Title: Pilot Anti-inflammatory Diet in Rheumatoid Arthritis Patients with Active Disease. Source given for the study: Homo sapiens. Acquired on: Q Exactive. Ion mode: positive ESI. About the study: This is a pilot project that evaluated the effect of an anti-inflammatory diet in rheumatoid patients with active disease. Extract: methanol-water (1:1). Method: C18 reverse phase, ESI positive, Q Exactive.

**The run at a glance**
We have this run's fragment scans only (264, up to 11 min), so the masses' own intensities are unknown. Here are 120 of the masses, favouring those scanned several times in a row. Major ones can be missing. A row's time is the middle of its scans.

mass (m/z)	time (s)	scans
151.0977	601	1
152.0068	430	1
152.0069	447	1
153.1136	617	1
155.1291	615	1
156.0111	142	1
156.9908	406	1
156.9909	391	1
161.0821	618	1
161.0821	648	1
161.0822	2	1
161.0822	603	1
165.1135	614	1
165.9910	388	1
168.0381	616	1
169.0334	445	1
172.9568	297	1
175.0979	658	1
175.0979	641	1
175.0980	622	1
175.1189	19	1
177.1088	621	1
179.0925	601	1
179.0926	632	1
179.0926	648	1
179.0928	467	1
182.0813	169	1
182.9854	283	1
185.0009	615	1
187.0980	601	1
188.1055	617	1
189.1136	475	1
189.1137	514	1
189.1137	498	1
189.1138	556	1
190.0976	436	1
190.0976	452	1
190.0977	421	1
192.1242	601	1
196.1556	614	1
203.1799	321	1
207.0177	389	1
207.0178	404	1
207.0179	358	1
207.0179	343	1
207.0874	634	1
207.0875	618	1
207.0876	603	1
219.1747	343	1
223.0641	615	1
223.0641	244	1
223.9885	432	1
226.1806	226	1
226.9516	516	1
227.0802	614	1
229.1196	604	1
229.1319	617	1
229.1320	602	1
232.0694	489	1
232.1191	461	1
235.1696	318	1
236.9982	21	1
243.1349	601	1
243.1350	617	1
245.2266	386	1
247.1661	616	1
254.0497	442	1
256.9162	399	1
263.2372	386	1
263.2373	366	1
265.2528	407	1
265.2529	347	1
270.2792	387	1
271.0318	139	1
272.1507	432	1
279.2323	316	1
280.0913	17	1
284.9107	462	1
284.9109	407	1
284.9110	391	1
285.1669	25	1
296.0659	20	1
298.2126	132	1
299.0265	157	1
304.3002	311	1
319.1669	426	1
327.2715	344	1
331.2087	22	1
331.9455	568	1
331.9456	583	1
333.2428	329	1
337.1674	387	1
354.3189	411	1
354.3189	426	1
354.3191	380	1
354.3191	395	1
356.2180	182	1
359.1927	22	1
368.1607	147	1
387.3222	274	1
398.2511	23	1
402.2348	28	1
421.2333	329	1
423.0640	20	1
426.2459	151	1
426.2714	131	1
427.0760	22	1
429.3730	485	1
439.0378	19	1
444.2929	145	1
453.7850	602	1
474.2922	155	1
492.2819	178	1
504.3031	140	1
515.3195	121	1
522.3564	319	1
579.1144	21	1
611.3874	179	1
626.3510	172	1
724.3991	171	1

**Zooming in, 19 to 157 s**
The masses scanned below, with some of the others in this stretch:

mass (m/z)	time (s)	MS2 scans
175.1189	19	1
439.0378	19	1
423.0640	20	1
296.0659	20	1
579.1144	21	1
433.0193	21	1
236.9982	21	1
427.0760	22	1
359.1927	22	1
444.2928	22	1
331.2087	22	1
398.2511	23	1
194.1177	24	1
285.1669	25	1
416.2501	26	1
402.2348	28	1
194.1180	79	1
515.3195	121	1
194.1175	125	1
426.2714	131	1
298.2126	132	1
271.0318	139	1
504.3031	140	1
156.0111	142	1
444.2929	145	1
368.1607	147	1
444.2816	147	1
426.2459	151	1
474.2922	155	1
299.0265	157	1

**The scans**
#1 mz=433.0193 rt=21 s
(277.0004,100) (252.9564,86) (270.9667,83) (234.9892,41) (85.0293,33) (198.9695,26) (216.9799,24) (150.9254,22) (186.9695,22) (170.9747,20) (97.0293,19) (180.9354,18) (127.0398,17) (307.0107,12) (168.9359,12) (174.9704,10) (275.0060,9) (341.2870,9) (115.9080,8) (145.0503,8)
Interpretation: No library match. No confident formula. Neutral losses: C6H10O5 to 270.9667, C6H12O6 to 252.9564. Low-mass fragments fit 145.0503 C6H9O4+, 127.0398 C6H7O3+.

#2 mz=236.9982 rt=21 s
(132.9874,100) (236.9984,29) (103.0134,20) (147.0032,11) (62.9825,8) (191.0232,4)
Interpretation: Reads as inorganic or metal-containing ion.

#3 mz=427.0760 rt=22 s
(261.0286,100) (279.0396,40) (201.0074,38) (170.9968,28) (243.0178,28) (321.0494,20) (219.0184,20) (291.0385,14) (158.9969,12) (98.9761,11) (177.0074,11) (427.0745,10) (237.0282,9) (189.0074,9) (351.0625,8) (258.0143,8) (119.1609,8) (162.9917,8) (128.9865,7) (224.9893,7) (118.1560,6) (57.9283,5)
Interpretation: Reads as metal adduct ion.

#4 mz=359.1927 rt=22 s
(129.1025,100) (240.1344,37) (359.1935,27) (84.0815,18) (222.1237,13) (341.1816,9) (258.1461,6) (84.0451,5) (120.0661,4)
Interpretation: Tentatively Glu-Lys-Thr, CC(O)C(NC(=O)C(CCCCN)NC(=O)C(N)CCC(=O)O)C(=O)O or a related isomer (C15H28N4O7, [M+H-H2O]+).
Ranked candidates:
- Glu-Lys-Thr, CC(O)C(NC(=O)C(CCCCN)NC(=O)C(N)CCC(=O)O)C(=O)O as [M+H-H2O]+ 0.28
- CC(O)C(NC(=O)C(CCCCN)NC(=O)C1CCC(=O)N1)C(=O)O as [M+H]+ (in silico) 0.03
- other 0.69
Peaks:
- 359.1935 precursor
- 341.1816 C15H25N4O5+ (H2O lost)
- 258.1461 C11H20N3O4+
- 240.1344 C11H18N3O3+
- 222.1237 C11H16N3O2+
- 129.1025 C6H13N2O+
- 120.0661 C4H10NO3+
- 84.0815 C5H10N+
- 84.0451 C4H6NO+

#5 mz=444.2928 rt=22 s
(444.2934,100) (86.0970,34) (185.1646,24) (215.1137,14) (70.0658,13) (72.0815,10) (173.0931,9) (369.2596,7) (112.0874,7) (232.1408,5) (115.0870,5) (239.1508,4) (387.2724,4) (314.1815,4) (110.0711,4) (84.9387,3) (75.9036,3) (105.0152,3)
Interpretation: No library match. No confident formula. Low-mass fragments fit 173.0931 C7H13N2O3+, 115.0870 C5H11N2O+, 112.0874 C5H10N3+, 110.0711 C5H8N3+, 86.0970 C5H12N+, 72.0815 C4H10N+, 70.0658 C4H8N+. Possible markers: 86.0970 (leucine or isoleucine immonium), 70.0658 (proline immonium).

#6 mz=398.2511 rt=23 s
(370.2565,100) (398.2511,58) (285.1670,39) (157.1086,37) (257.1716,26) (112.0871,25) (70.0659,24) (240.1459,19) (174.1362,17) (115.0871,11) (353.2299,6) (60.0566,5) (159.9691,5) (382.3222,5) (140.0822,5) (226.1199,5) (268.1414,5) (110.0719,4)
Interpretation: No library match. No confident formula. Neutral losses: CO to 370.2565. Low-mass fragments fit 157.1086 C6H13N4O+, 115.0871 C5H11N2O+, 112.0871 C5H10N3+.

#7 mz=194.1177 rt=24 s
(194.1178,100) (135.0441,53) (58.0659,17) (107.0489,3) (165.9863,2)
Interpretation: Tentatively (4-carboxyphenyl)methyl-trimethylazanium, C[N+](C)(C)Cc1ccc(C(=O)O)cc1 (C11H16NO2, [M]+).
Ranked candidates for C11H16NO2 [M]+:
- (4-carboxyphenyl)methyl-trimethylazanium, C[N+](C)(C)Cc1ccc(C(=O)O)cc1 0.58
- (3-carboxyphenyl)methyl-trimethylazanium, C[N+](C)(C)Cc1cccc(C(=O)O)c1 0.06
- other 0.36
Peaks:
- 194.1178 precursor
- 135.0441 C8H7O2+ (C3H9N lost)
- 107.0489 C7H7O+ (C4H9NO lost)
- 58.0659 C3H8N+

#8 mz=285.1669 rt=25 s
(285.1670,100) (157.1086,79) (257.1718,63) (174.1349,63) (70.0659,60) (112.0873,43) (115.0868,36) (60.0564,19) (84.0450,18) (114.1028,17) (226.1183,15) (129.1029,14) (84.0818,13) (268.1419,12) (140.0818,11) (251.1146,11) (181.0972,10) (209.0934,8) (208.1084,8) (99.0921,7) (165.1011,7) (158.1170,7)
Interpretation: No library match. Formula candidates: C11H21N6O3+ 0.51. The first would be C11H20N6O3 as [M+H]+. Under C11H21N6O3+: assigned product ions: 268.1419 C11H18N5O3+, 257.1718 C10H21N6O2+, 208.1084 C10H14N3O2+, 181.0972 C9H13N2O2+, 174.1349 C6H16N5O+, 157.1086 C6H13N4O+, 140.0818 C6H10N3O+, 129.1029 C6H13N2O+, 115.0868 C5H11N2O+, 114.1028 C5H12N3+, 112.0873 C5H10N3+, 99.0921 C5H11N2+, 84.0818 C5H10N+, 84.0450 C4H6NO+, 70.0659 C4H8N+. Neutral losses: CO to 257.1718.

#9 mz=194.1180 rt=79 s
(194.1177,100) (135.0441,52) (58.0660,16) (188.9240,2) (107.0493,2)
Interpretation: Tentatively (4-carboxyphenyl)methyl-trimethylazanium, C[N+](C)(C)Cc1ccc(C(=O)O)cc1 (C11H16NO2, [M]+).
Ranked candidates for C11H16NO2 [M]+:
- (4-carboxyphenyl)methyl-trimethylazanium, C[N+](C)(C)Cc1ccc(C(=O)O)cc1 0.58
- (3-carboxyphenyl)methyl-trimethylazanium, C[N+](C)(C)Cc1cccc(C(=O)O)c1 0.06
- other 0.36
Peaks:
- 194.1177 precursor
- 135.0441 C8H7O2+ (C3H9N lost)
- 107.0493 C7H7O+ (C4H9NO lost)
- 58.0660 C3H8N+

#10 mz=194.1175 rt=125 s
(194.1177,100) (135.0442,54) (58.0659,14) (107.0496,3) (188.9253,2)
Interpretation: Tentatively (4-carboxyphenyl)methyl-trimethylazanium, C[N+](C)(C)Cc1ccc(C(=O)O)cc1 (C11H16NO2, [M]+).
Ranked candidates for C11H16NO2 [M]+:
- (4-carboxyphenyl)methyl-trimethylazanium, C[N+](C)(C)Cc1ccc(C(=O)O)cc1 0.57
- (3-carboxyphenyl)methyl-trimethylazanium, C[N+](C)(C)Cc1cccc(C(=O)O)c1 0.06
- other 0.37
Peaks:
- 194.1177 precursor
- 135.0442 C8H7O2+ (C3H9N lost)
- 107.0496 C7H7O+ (C4H9NO lost)
- 58.0659 C3H8N+

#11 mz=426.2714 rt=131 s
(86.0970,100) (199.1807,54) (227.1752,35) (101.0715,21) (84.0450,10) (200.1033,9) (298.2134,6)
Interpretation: Ion formula probably C20H36N5O5+.
Peaks:
- 298.2134 C15H28N3O3+
- 227.1752 C12H23N2O2+
- 200.1033 C8H14N3O3+
- 199.1807 C11H23N2O+
- 101.0715 C4H9N2O+
- 86.0970 C5H12N+
- 84.0450 C4H6NO+

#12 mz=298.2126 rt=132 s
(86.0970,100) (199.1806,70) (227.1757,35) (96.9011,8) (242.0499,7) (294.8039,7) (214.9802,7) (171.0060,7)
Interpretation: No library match. Formula candidates: C15H28N3O3+ 0.71. The first would be C15H27N3O3 as [M+H]+. Under C15H28N3O3+: assigned product ions: 227.1757 C12H23N2O2+, 199.1806 C11H23N2O+, 86.0970 C5H12N+.

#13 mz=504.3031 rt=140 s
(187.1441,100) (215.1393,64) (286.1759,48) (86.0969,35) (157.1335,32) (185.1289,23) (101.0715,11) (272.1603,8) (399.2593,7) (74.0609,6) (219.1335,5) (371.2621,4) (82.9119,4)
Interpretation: Ion formula probably C22H42N5O8+. Another ion of the same compound would help confirm this.
Peaks:
- 286.1759 C13H24N3O4+
- 272.1603 C12H22N3O4+
- 215.1393 C10H19N2O3+
- 187.1441 C9H19N2O2+
- 185.1289 C9H17N2O2+
- 157.1335 C8H17N2O+
- 101.0715 C4H9N2O+
- 86.0969 C5H12N+
- 74.0609 C3H8NO+

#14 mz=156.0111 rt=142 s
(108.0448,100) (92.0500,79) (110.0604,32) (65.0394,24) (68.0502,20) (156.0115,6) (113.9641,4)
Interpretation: [M+H-H2O]+ of C6H7NO3S, probably Sulfanilic acid, Nc1ccc(S(=O)(=O)O)cc1. Likely class: Benzene and substituted derivatives.
Ranked candidates for C6H7NO3S [M+H-H2O]+:
- Sulfanilic acid, Nc1ccc(S(=O)(=O)O)cc1 0.86
- other 0.14
Peaks:
- 156.0115 precursor
- 113.9641 C3NO2S+ (C3H6 lost)
- 108.0448 C6H6NO+ (OS lost)
- 92.0500 C6H6N+ (*c1ccc(N)cc1)
- 68.0502 C4H6N+ (C2O2S lost)
- 65.0394 C5H5+ (CHNO2S lost)

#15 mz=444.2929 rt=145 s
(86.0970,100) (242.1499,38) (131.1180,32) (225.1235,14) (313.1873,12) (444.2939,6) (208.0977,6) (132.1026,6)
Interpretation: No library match. No confident formula. Low-mass fragments fit 132.1026 C6H14NO2+, 131.1180 C6H15N2O+, 86.0970 C5H12N+. Possible markers: 86.0970 (leucine or isoleucine immonium).

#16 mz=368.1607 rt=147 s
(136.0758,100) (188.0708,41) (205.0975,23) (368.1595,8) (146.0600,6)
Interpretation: [M+H]+ of C20H21N3O4; probably YW dipeptide, NC(Cc1ccc(O)cc1)C(=O)NC(Cc1c[nH]c2ccccc12)C(=O)O or a near isomer. Likely class: Carboxylic acids and derivatives.
Peaks:
- 368.1595 precursor
- 205.0975 C11H13N2O2+
- 188.0708 C11H10NO2+
- 146.0600 C9H8NO+
- 136.0758 C8H10NO+

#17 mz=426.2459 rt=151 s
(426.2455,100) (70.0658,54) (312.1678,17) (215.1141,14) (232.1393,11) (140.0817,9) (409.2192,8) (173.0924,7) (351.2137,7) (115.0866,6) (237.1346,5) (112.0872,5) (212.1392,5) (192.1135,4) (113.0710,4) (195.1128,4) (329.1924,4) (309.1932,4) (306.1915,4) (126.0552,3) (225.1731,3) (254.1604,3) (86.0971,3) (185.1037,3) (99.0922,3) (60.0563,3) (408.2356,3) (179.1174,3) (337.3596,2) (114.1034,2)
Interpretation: Ion formula probably C18H32N7O5+. Likely class: Polypeptides.
Peaks:
- 426.2455 precursor
- 409.2192 C18H29N6O5+ (NH3 lost)
- 408.2356 C18H30N7O4+ (H2O lost)
- 351.2137 C16H27N6O3+ (C2H5NO2 lost)
- 312.1678 C13H22N5O4+
- 309.1932 C15H25N4O3+
- 237.1346 C11H17N4O2+
- 215.1141 C8H15N4O3+
- 212.1392 C10H18N3O2+
- 195.1128 C10H15N2O2+
- 192.1135 C10H14N3O+
- 185.1037 C7H13N4O2+
- 179.1174 C10H15N2O+
- 173.0924 C7H13N2O3+
- 140.0817 C6H10N3O+
- 126.0552 C6H8NO2+
- 115.0866 C5H11N2O+
- 114.1034 C5H12N3+
- 113.0710 C5H9N2O+
- 112.0872 C5H10N3+
- 99.0922 C5H11N2+
- 86.0971 C5H12N+
- 70.0658 C4H8N+

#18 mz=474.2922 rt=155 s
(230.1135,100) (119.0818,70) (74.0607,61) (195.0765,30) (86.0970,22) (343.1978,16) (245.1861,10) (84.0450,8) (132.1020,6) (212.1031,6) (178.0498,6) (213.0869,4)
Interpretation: Ion formula probably C20H44NO11+. A better scan would help confirm this.

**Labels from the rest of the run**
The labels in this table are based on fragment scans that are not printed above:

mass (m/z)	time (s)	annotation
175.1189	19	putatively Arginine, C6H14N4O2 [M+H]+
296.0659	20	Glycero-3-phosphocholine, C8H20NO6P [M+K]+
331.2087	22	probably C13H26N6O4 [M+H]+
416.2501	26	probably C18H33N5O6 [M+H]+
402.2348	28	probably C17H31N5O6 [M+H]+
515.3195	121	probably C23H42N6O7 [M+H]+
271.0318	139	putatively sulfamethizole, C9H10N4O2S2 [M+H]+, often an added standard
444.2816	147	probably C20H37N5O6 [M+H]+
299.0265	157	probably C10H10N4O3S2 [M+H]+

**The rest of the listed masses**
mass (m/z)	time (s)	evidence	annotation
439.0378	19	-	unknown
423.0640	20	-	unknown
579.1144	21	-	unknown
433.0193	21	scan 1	unknown
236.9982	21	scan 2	probably an inorganic or metal-containing ion
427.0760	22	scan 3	probably a metal adduct ion
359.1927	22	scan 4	tentatively Glu-Lys-Thr or an isomer, C15H28N4O7 [M+H-H2O]+
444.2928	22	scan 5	unknown
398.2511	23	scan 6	unknown
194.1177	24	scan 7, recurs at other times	tentatively (4-carboxyphenyl)methyl-trimethylazanium, C11H16NO2 [M]+, usually a lab contaminant (perhaps background, or a peak's tail)
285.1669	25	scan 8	unknown
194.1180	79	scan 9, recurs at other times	tentatively (4-carboxyphenyl)methyl-trimethylazanium, C11H16NO2 [M]+, usually a lab contaminant (perhaps background, or a peak's tail)
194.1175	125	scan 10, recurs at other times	tentatively (4-carboxyphenyl)methyl-trimethylazanium, C11H16NO2 [M]+, usually a lab contaminant (perhaps background, or a peak's tail)
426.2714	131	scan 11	tentatively C20H36N5O5+
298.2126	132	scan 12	unknown
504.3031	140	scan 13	tentatively C22H42N5O8+
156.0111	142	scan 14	likely Sulfanilic acid, C6H7NO3S [M+H-H2O]+, usually a lab contaminant
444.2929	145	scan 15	unknown
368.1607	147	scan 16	likely YW dipeptide or an isomer, C20H21N3O4 [M+H]+
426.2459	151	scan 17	tentatively C18H32N7O5+
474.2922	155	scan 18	tentatively C20H44NO11+